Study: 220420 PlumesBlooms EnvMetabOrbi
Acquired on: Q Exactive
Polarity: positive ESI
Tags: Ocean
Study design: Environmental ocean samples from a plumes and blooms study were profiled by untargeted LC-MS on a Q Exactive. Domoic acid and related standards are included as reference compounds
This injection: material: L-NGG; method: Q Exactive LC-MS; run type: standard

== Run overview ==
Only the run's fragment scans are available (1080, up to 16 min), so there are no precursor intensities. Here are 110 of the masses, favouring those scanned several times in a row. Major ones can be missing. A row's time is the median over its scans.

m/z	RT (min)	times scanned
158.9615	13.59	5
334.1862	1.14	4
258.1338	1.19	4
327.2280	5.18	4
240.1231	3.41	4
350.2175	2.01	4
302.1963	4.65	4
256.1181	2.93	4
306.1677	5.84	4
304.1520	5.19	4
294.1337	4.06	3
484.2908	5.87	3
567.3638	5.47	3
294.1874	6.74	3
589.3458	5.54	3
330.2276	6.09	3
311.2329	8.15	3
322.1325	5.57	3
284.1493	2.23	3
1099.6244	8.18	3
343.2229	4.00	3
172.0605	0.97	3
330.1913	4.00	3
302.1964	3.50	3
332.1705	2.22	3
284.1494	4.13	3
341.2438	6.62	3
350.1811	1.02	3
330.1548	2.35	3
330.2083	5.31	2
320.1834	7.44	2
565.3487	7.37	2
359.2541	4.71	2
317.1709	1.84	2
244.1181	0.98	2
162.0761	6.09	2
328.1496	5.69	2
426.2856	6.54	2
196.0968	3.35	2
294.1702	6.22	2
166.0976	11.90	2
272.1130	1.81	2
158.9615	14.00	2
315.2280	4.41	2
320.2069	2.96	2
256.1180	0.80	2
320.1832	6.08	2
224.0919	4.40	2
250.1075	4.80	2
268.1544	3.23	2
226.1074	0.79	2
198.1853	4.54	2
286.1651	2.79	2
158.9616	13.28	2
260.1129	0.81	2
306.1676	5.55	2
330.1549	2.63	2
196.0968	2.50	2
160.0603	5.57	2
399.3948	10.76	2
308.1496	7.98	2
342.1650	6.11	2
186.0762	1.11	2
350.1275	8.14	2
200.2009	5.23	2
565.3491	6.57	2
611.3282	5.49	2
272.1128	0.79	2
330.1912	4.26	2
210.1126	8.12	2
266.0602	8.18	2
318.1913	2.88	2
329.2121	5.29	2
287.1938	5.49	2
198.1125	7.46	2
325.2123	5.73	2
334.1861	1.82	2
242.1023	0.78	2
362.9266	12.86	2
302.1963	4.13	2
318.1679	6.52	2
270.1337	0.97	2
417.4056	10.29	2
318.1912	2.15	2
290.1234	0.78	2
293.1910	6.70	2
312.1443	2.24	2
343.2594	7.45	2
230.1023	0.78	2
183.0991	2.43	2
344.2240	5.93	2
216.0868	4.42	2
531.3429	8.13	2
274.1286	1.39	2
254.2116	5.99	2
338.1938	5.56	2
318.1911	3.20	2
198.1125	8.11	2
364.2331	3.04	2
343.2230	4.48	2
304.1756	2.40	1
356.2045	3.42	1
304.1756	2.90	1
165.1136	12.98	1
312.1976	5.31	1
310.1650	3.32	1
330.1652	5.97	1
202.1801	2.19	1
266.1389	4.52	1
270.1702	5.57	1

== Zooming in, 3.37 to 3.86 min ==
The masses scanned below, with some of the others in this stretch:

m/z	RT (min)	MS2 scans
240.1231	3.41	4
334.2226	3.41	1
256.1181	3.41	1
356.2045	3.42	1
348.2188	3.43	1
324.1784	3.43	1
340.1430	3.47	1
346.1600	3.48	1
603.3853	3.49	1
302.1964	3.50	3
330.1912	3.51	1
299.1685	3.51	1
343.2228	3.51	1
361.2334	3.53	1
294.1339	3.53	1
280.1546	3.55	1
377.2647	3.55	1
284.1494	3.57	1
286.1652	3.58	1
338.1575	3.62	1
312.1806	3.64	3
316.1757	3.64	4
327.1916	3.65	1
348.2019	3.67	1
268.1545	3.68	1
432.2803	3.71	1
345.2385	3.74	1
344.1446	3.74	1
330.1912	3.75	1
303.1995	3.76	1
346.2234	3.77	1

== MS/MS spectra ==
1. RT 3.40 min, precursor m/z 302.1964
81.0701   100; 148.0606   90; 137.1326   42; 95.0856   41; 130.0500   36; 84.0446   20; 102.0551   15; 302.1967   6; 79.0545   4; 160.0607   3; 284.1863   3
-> C15H28NO5+; most likely C15H27NO5 as [M+H]+. No structure assigned.
Possible structures for C15H27NO5 [M+H]+ (probability):
  16% CC(=CCNC(CCC(=O)O)C(=O)O)CCCC(C)(C)O (in silico)
  84% not listed
Annotated peaks:
  81.0701 C6H9+
  84.0446 C4H6NO+
  95.0856 C7H11+
  102.0551 C4H8NO2+
  137.1326 C10H17+ (C5H11NO5 lost)
  148.0606 C5H10NO4+ (C10H18O lost)
  302.1967 precursor

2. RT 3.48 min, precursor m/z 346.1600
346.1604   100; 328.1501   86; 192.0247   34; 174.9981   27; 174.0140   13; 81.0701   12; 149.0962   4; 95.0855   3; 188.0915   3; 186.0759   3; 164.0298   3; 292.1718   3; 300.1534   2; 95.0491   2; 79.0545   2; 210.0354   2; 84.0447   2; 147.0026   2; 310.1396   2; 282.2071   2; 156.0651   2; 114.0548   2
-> Elutes with scan 1, and the two masses fit one molecule, C15H27NO5, as [M+H]+ there and [M+2Na-H]+ here. From this scan alone: Losses from the precursor: H2O to 328.1501. Small ions: 81.0701 C6H9+. Formula candidates: C16H29NO3PS+ 0.09.

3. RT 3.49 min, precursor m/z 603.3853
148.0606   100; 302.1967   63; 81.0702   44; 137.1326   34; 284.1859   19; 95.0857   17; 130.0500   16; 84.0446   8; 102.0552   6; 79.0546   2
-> Appears at about the same time as scan 1, and together they fit one molecule, C15H27NO5, as [M+H]+ there and [2M+H]+ here. So this ion is probably C30H55N2O10+.
Annotated peaks:
  81.0702 C6H9+
  84.0446 C4H6NO+
  95.0857 C7H11+
  102.0552 C4H8NO2+
  137.1326 C10H17+
  148.0606 C5H10NO4+
  284.1859 C15H26NO4+
  302.1967 C15H28NO5+

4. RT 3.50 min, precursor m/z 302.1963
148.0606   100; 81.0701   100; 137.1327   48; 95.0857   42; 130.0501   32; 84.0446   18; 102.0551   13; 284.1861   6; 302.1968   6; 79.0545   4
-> Composition C15H28NO5+; not identified further.
Annotated peaks:
  81.0701 C6H9+
  84.0446 C4H6NO+
  95.0857 C7H11+
  102.0551 C4H8NO2+
  137.1327 C10H17+ (C5H11NO5 lost)
  148.0606 C5H10NO4+ (C10H18O lost)
  284.1861 C15H26NO4+ (H2O lost)
  302.1968 precursor

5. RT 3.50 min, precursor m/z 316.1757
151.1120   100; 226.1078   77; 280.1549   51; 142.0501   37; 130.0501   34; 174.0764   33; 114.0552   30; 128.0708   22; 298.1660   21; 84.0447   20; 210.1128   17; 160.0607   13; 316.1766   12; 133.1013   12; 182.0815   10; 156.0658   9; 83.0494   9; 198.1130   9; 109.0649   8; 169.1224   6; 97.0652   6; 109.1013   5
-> Composition C15H26NO6+; not identified further. Class: Carboxylic acids and derivatives.
Annotated peaks:
  83.0494 C5H7O+
  84.0447 C4H6NO+
  97.0652 C6H9O+
  109.0649 C7H9O+
  109.1013 C8H13+
  114.0552 C5H8NO2+
  128.0708 C6H10NO2+ (C9H16O4 lost)
  133.1013 C10H13+ (C5H13NO6 lost)
  151.1120 C10H15O+ (C5H11NO5 lost)
  156.0658 C7H10NO3+ (C8H16O3 lost)
  160.0607 C6H10NO4+ (C9H16O2 lost)
  169.1224 C10H17O2+ (C5H9NO4 lost)
  174.0764 C7H12NO4+ (C8H14O2 lost)
  182.0815 C9H12NO3+ (C6H14O3 lost)
  198.1130 C10H16NO3+ (C5H10O3 lost)
  210.1128 C11H16NO3+ (C4H10O3 lost)
  226.1078 C11H16NO4+ (C4H10O2 lost)
  280.1549 C15H22NO4+ (2 H2O lost)
  298.1660 C15H24NO5+ (H2O lost)
  316.1766 precursor

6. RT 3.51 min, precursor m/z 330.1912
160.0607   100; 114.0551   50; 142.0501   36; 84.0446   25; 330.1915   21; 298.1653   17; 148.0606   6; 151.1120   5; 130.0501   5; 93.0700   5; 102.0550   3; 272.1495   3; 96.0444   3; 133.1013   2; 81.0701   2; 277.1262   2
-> C16H28NO6+; most likely C16H27NO6 as [M+H]+. No structure assigned.
Annotated peaks:
  84.0446 C4H6NO+
  93.0700 C7H9+
  114.0551 C5H8NO2+
  148.0606 C5H10NO4+ (C11H18O2 lost)
  151.1120 C10H15O+ (C6H13NO5 lost)
  160.0607 C6H10NO4+ (C10H18O2 lost)
  298.1653 C15H24NO5+ (CH4O lost)
  330.1915 precursor

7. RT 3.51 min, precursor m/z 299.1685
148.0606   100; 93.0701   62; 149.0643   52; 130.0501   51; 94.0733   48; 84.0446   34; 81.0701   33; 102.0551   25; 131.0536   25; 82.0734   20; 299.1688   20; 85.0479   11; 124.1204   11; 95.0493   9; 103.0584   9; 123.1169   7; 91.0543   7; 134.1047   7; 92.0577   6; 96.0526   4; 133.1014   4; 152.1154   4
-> C15H24NO5+; most likely C15H23NO5 as [M+H]+. No structure assigned. What was isolated is the M+1 isotope of that ion.

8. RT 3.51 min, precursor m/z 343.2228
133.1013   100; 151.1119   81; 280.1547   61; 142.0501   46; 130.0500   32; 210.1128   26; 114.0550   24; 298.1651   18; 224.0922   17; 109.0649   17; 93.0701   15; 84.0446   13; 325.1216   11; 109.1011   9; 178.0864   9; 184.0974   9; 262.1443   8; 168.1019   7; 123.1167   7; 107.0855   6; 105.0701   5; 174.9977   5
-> Tentative composition C17H31N2O5+.
Annotated peaks:
  84.0446 C4H6NO+
  93.0701 C7H9+
  105.0701 C8H9+
  107.0855 C8H11+
  109.0649 C7H9O+
  109.1011 C8H13+
  114.0550 C5H8NO2+
  123.1167 C9H15+
  133.1013 C10H13+
  151.1119 C10H15O+ (C7H16N2O4 lost)
  168.1019 C9H14NO2+ (C8H17NO3 lost)
  178.0864 C10H12NO2+
  184.0974 C9H14NO3+ (C8H17NO2 lost)
  210.1128 C11H16NO3+ (C6H15NO2 lost)
  262.1443 C15H20NO3+
  280.1547 C15H22NO4+
  298.1651 C15H24NO5+ (C2H7N lost)

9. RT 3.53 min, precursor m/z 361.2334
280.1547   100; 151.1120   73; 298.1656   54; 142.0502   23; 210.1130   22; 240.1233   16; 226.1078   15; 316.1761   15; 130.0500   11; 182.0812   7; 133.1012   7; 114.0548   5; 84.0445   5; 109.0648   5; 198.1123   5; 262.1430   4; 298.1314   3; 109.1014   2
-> Tentative composition C17H33N2O6+.
Annotated peaks:
  84.0445 C4H6NO+
  109.0648 C7H9O+
  114.0548 C5H8NO2+
  133.1012 C10H13+
  151.1120 C10H15O+
  182.0812 C9H12NO3+
  198.1123 C10H16NO3+ (C7H17NO3 lost)
  280.1547 C15H22NO4+
  298.1656 C15H24NO5+
  316.1761 C15H26NO6+ (C2H7N lost)

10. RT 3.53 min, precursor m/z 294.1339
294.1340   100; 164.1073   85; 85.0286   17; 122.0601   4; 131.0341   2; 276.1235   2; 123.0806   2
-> Composition C15H20NO5+; not identified further.
Annotated peaks:
  85.0286 C4H5O2+
  122.0601 C7H8NO+ (C8H12O4 lost)
  164.1073 C10H14NO+ (C5H6O4 lost)
  294.1340 precursor

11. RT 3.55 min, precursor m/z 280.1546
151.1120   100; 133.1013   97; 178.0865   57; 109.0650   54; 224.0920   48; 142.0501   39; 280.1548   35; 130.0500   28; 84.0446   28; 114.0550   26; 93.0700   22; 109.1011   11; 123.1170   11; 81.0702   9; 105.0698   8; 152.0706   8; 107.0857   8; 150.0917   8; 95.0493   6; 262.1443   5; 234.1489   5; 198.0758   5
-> Composition C15H22NO4+; not identified further.
Annotated peaks:
  81.0702 C6H9+ (C9H13NO4 lost)
  84.0446 C4H6NO+ (C11H16O3 lost)
  93.0700 C7H9+ (C8H13NO4 lost)
  95.0493 C6H7O+ (C9H15NO3 lost)
  105.0698 C8H9+ (C7H13NO4 lost)
  107.0857 C8H11+ (C7H11NO4 lost)
  109.0650 C7H9O+ (C8H13NO3 lost)
  109.1011 C8H13+ (C7H9NO4 lost)
  114.0550 C5H8NO2+ (C10H14O2 lost)
  123.1170 C9H15+ (C6H7NO4 lost)
  133.1013 C10H13+ (C5H9NO4 lost)
  150.0917 C9H12NO+ (C6H10O3 lost)
  151.1120 C10H15O+ (C5H7NO3 lost)
  152.0706 C8H10NO2+ (C7H12O2 lost)
  178.0865 C10H12NO2+ (C5H10O2 lost)
  198.0758 C9H12NO4+ (C6H10 lost)
  224.0920 C11H14NO4+ (C4H8 lost)
  234.1489 C14H20NO2+ (CH2O2 lost)
  262.1443 C15H20NO3+ (H2O lost)
  280.1548 precursor

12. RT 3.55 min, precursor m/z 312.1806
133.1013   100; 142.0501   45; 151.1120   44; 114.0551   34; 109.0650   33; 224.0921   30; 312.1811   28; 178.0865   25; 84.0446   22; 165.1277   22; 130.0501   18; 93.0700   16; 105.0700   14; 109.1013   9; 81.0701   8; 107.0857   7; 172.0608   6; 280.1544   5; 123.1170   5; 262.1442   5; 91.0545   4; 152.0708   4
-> C16H26NO5+; most likely C16H25NO5 as [M+H]+. No structure assigned.
Annotated peaks:
  81.0701 C6H9+
  84.0446 C4H6NO+
  91.0545 C7H7+
  93.0700 C7H9+
  105.0700 C8H9+
  107.0857 C8H11+
  109.0650 C7H9O+
  109.1013 C8H13+
  114.0551 C5H8NO2+ (C11H18O3 lost)
  123.1170 C9H15+ (C7H11NO5 lost)
  133.1013 C10H13+ (C6H13NO5 lost)
  151.1120 C10H15O+ (C6H11NO4 lost)
  152.0708 C8H10NO2+ (C8H16O3 lost)
  165.1277 C11H17O+ (C5H9NO4 lost)
  172.0608 C7H10NO4+ (C9H16O lost)
  178.0865 C10H12NO2+ (C6H14O3 lost)
  224.0921 C11H14NO4+ (C5H12O lost)
  262.1442 C15H20NO3+
  280.1544 C15H22NO4+ (CH4O lost)
  312.1811 precursor

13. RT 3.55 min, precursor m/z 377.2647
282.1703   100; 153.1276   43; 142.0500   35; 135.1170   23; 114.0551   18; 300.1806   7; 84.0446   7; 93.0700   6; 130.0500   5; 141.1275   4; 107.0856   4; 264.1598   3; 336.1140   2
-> Small ions: 153.1276 C10H17O+, 135.1170 C10H15+, 114.0551 C5H8NO2+, 93.0700 C7H9+, 84.0446 C4H6NO+.

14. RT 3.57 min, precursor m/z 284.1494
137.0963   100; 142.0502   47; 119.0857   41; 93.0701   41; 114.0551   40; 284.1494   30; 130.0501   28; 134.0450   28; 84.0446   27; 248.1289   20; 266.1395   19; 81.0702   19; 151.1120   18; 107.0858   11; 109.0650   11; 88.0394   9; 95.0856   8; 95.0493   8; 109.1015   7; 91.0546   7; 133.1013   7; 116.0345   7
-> Composition C14H22NO5+; not identified further.
Annotated peaks:
  81.0702 C6H9+
  84.0446 C4H6NO+
  88.0394 C3H6NO2+ (C11H16O3 lost)
  91.0546 C7H7+ (C7H15NO5 lost)
  93.0701 C7H9+ (C7H13NO5 lost)
  95.0493 C6H7O+ (C8H15NO4 lost)
  95.0856 C7H11+ (C7H11NO5 lost)
  107.0858 C8H11+ (C6H11NO5 lost)
  109.0650 C7H9O+ (C7H13NO4 lost)
  109.1015 C8H13+ (C6H9NO5 lost)
  114.0551 C5H8NO2+ (C9H14O3 lost)
  116.0345 C4H6NO3+ (C10H16O2 lost)
  119.0857 C9H11+ (C5H11NO5 lost)
  133.1013 C10H13+ (C4H9NO5 lost)
  134.0450 C4H8NO4+ (C10H14O lost)
  137.0963 C9H13O+ (C5H9NO4 lost)
  151.1120 C10H15O+ (C4H7NO4 lost)
  248.1289 C14H18NO3+ (2 H2O lost)
  266.1395 C14H20NO4+ (H2O lost)
  284.1494 precursor

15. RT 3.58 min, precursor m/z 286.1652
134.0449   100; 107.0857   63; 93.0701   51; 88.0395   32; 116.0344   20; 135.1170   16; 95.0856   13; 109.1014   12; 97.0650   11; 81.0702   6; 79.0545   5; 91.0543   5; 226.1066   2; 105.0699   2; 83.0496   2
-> C14H24NO5+; most likely C14H23NO5 as [M+H]+. No structure assigned.
Annotated peaks:
  79.0545 C6H7+
  81.0702 C6H9+
  88.0395 C3H6NO2+ (C11H18O3 lost)
  91.0543 C7H7+ (C7H17NO5 lost)
  93.0701 C7H9+ (C7H15NO5 lost)
  95.0856 C7H11+ (C7H13NO5 lost)
  97.0650 C6H9O+ (C8H15NO4 lost)
  107.0857 C8H11+ (C6H13NO5 lost)
  109.1014 C8H13+ (C6H11NO5 lost)
  116.0344 C4H6NO3+ (C10H18O2 lost)
  134.0449 C4H8NO4+ (C10H16O lost)
  135.1170 C10H15+ (C4H9NO5 lost)

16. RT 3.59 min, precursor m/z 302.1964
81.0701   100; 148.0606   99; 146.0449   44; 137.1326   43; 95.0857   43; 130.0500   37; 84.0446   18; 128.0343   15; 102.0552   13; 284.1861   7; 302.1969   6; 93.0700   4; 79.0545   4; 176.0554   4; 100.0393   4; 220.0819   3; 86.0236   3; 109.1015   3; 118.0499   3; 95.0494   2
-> C15H28NO5+; most likely C15H27NO5 as [M+H]+. No structure assigned. Class: Carboxylic acids and derivatives.
Possible structures for C15H27NO5 [M+H]+ (probability):
  16% CC(=CCNC(CCC(=O)O)C(=O)O)CCCC(C)(C)O (in silico)
  84% not listed
Annotated peaks:
  79.0545 C6H7+
  81.0701 C6H9+
  84.0446 C4H6NO+
  93.0700 C7H9+
  95.0857 C7H11+
  100.0393 C4H6NO2+
  102.0552 C4H8NO2+
  128.0343 C5H6NO3+ (C10H22O2 lost)
  137.1326 C10H17+ (C5H11NO5 lost)
  146.0449 C5H8NO4+ (C10H20O lost)
  148.0606 C5H10NO4+ (C10H18O lost)
  176.0554 C6H10NO5+ (C9H18 lost)
  284.1861 C15H26NO4+ (H2O lost)
  302.1969 precursor

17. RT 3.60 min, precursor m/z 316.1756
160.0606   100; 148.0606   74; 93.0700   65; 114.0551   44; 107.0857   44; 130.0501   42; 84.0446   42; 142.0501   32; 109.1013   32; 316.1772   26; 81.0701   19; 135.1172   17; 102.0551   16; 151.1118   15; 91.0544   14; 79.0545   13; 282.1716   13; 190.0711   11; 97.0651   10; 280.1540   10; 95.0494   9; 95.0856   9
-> C15H26NO6+; most likely C15H25NO6 as [M+H]+. No structure assigned.
Annotated peaks:
  79.0545 C6H7+
  81.0701 C6H9+
  84.0446 C4H6NO+
  91.0544 C7H7+
  93.0700 C7H9+
  95.0494 C6H7O+
  95.0856 C7H11+
  97.0651 C6H9O+
  102.0551 C4H8NO2+
  107.0857 C8H11+
  109.1013 C8H13+
  114.0551 C5H8NO2+
  135.1172 C10H15+ (C5H11NO6 lost)
  148.0606 C5H10NO4+ (C10H16O2 lost)
  151.1118 C10H15O+ (C5H11NO5 lost)
  160.0606 C6H10NO4+ (C9H16O2 lost)
  190.0711 C7H12NO5+ (C8H14O lost)
  280.1540 C15H22NO4+ (2 H2O lost)
  316.1772 precursor

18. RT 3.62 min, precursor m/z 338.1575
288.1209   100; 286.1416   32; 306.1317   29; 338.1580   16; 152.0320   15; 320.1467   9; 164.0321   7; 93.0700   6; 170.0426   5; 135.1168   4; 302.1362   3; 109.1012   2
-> C15H25NNaO6+; most likely C15H25NO6 as [M+Na]+. No structure assigned. This ion alone may not settle the call.
Annotated peaks:
  93.0700 C7H9+
  135.1168 C10H15+
  152.0320 C5H7NNaO3+ (C10H18O3 lost)
  164.0321 C6H7NNaO3+ (C9H18O3 lost)
  170.0426 C5H9NNaO4+ (C10H16O2 lost)
  306.1317 C14H21NNaO5+ (CH4O lost)
  320.1467 C15H23NNaO5+ (H2O lost)
  338.1580 precursor

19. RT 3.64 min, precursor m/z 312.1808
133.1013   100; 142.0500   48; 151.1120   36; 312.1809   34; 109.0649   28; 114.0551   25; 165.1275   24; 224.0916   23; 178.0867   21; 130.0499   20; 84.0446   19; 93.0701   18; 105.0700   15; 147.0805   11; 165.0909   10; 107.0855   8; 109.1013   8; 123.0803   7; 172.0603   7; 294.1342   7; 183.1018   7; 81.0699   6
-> Composition C16H26NO5+; not identified further.
Annotated peaks:
  81.0699 C6H9+
  84.0446 C4H6NO+
  93.0701 C7H9+
  105.0700 C8H9+
  107.0855 C8H11+
  109.0649 C7H9O+
  109.1013 C8H13+
  114.0551 C5H8NO2+ (C11H18O3 lost)
  123.0803 C8H11O+ (C8H15NO4 lost)
  133.1013 C10H13+ (C6H13NO5 lost)
  147.0805 C10H11O+ (C6H15NO4 lost)
  151.1120 C10H15O+ (C6H11NO4 lost)
  165.0909 C10H13O2+ (C6H13NO3 lost)
  165.1275 C11H17O+ (C5H9NO4 lost)
  172.0603 C7H10NO4+ (C9H16O lost)
  178.0867 C10H12NO2+ (C6H14O3 lost)
  183.1018 C10H15O3+ (C6H11NO2 lost)
  224.0916 C11H14NO4+ (C5H12O lost)
  312.1809 precursor

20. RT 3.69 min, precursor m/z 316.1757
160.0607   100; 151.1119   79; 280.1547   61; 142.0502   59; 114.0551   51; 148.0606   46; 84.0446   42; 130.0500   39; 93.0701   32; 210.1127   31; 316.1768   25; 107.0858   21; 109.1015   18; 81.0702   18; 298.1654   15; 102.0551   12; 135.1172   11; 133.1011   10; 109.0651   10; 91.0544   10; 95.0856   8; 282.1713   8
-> C15H26NO6+; most likely C15H25NO6 as [M+H]+. No structure assigned.
Annotated peaks:
  81.0702 C6H9+
  84.0446 C4H6NO+
  91.0544 C7H7+
  93.0701 C7H9+
  95.0856 C7H11+
  102.0551 C4H8NO2+
  107.0858 C8H11+
  109.0651 C7H9O+
  109.1015 C8H13+
  114.0551 C5H8NO2+
  133.1011 C10H13+ (C5H13NO6 lost)
  135.1172 C10H15+ (C5H11NO6 lost)
  148.0606 C5H10NO4+ (C10H16O2 lost)
  151.1119 C10H15O+ (C5H11NO5 lost)
  160.0607 C6H10NO4+ (C9H16O2 lost)
  210.1127 C11H16NO3+ (C4H10O3 lost)
  280.1547 C15H22NO4+ (2 H2O lost)
  298.1654 C15H24NO5+ (H2O lost)
  316.1768 precursor

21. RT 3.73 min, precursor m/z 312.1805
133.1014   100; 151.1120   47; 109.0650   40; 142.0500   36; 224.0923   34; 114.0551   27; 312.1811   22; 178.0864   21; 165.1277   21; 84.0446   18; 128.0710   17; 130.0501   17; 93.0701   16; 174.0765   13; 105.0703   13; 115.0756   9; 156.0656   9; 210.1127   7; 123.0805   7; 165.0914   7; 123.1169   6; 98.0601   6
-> Composition C16H26NO5+; not identified further.
Annotated peaks:
  84.0446 C4H6NO+
  93.0701 C7H9+
  98.0601 C5H8NO+
  105.0703 C8H9+
  109.0650 C7H9O+
  114.0551 C5H8NO2+ (C11H18O3 lost)
  115.0756 C6H11O2+ (C10H15NO3 lost)
  123.0805 C8H11O+ (C8H15NO4 lost)
  123.1169 C9H15+ (C7H11NO5 lost)
  128.0710 C6H10NO2+ (C10H16O3 lost)
  133.1014 C10H13+ (C6H13NO5 lost)
  151.1120 C10H15O+ (C6H11NO4 lost)
  156.0656 C7H10NO3+ (C9H16O2 lost)
  165.0914 C10H13O2+ (C6H13NO3 lost)
  165.1277 C11H17O+ (C5H9NO4 lost)
  174.0765 C7H12NO4+ (C9H14O lost)
  178.0864 C10H12NO2+ (C6H14O3 lost)
  210.1127 C11H16NO3+ (C5H10O2 lost)
  224.0923 C11H14NO4+ (C5H12O lost)
  312.1811 precursor

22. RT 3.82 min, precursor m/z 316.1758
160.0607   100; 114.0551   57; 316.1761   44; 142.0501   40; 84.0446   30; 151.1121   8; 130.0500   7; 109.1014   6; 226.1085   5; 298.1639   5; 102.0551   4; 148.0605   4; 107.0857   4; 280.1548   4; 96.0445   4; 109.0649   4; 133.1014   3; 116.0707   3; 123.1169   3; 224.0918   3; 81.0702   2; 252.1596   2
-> C15H26NO6+; most likely C15H25NO6 as [M+H]+. No structure assigned.
Annotated peaks:
  84.0446 C4H6NO+
  102.0551 C4H8NO2+
  109.1014 C8H13+
  114.0551 C5H8NO2+
  148.0605 C5H10NO4+ (C10H16O2 lost)
  151.1121 C10H15O+ (C5H11NO5 lost)
  160.0607 C6H10NO4+ (C9H16O2 lost)
  226.1085 C11H16NO4+ (C4H10O2 lost)
  316.1761 precursor

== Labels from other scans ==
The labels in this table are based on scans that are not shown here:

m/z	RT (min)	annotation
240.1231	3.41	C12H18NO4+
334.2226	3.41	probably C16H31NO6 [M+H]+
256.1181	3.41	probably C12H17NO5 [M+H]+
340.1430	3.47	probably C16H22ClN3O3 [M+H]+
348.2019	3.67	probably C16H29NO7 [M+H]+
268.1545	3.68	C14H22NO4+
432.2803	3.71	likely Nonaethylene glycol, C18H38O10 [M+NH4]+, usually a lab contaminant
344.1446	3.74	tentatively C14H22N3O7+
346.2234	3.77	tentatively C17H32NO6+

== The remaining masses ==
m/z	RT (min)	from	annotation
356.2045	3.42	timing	probably [M+Na]+ of the molecule that gives 334.2226 (C16H31NO6)
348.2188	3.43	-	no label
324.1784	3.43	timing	probably [M+Na]+ of the molecule that gives 302.1964 (C15H27NO5)
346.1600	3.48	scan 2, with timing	probably [M+2Na-H]+ of the molecule that gives 302.1964 (C15H27NO5)
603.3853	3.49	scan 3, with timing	probably [2M+H]+ of the molecule that gives 302.1964 (C15H27NO5)
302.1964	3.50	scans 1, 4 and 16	probably C15H27NO5 [M+H]+
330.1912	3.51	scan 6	probably C16H27NO6 [M+H]+
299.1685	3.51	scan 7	perhaps an isotope peak of C15H24NO5+
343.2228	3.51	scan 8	tentatively C17H31N2O5+
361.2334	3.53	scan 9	tentatively C17H33N2O6+
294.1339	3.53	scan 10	C15H20NO5+
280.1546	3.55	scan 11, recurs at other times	C15H22NO4+ (perhaps background, or a peak's tail)
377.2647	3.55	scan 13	no label
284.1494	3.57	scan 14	C14H22NO5+
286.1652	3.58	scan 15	probably C14H23NO5 [M+H]+
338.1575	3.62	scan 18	probably C15H25NO6 [M+Na]+
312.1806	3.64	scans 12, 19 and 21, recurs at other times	probably C16H25NO5 [M+H]+ (perhaps background, or a peak's tail)
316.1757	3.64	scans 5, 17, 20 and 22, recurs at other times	probably C15H25NO6 [M+H]+ (perhaps background, or a peak's tail)
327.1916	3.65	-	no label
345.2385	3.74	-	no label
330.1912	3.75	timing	probably [M+H-H2O]+ of the molecule that gives 348.2019 (C16H29NO7)
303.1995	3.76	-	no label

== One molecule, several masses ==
- At 3.41 min, 2 masses probably come from one molecule, C16H31NO6: 334.2226 [M+H]+ and 356.2045 [M+Na]+.
- At 3.50 min, 4 masses probably come from one molecule, C15H27NO5: 302.1964 [M+H]+, 324.1784 [M+Na]+, 346.1600 [M+2Na-H]+ and 603.3853 [2M+H]+.
- At 3.67 min, 2 masses probably come from one molecule, C16H29NO7: 348.2019 [M+H]+ and 330.1912 [M+H-H2O]+.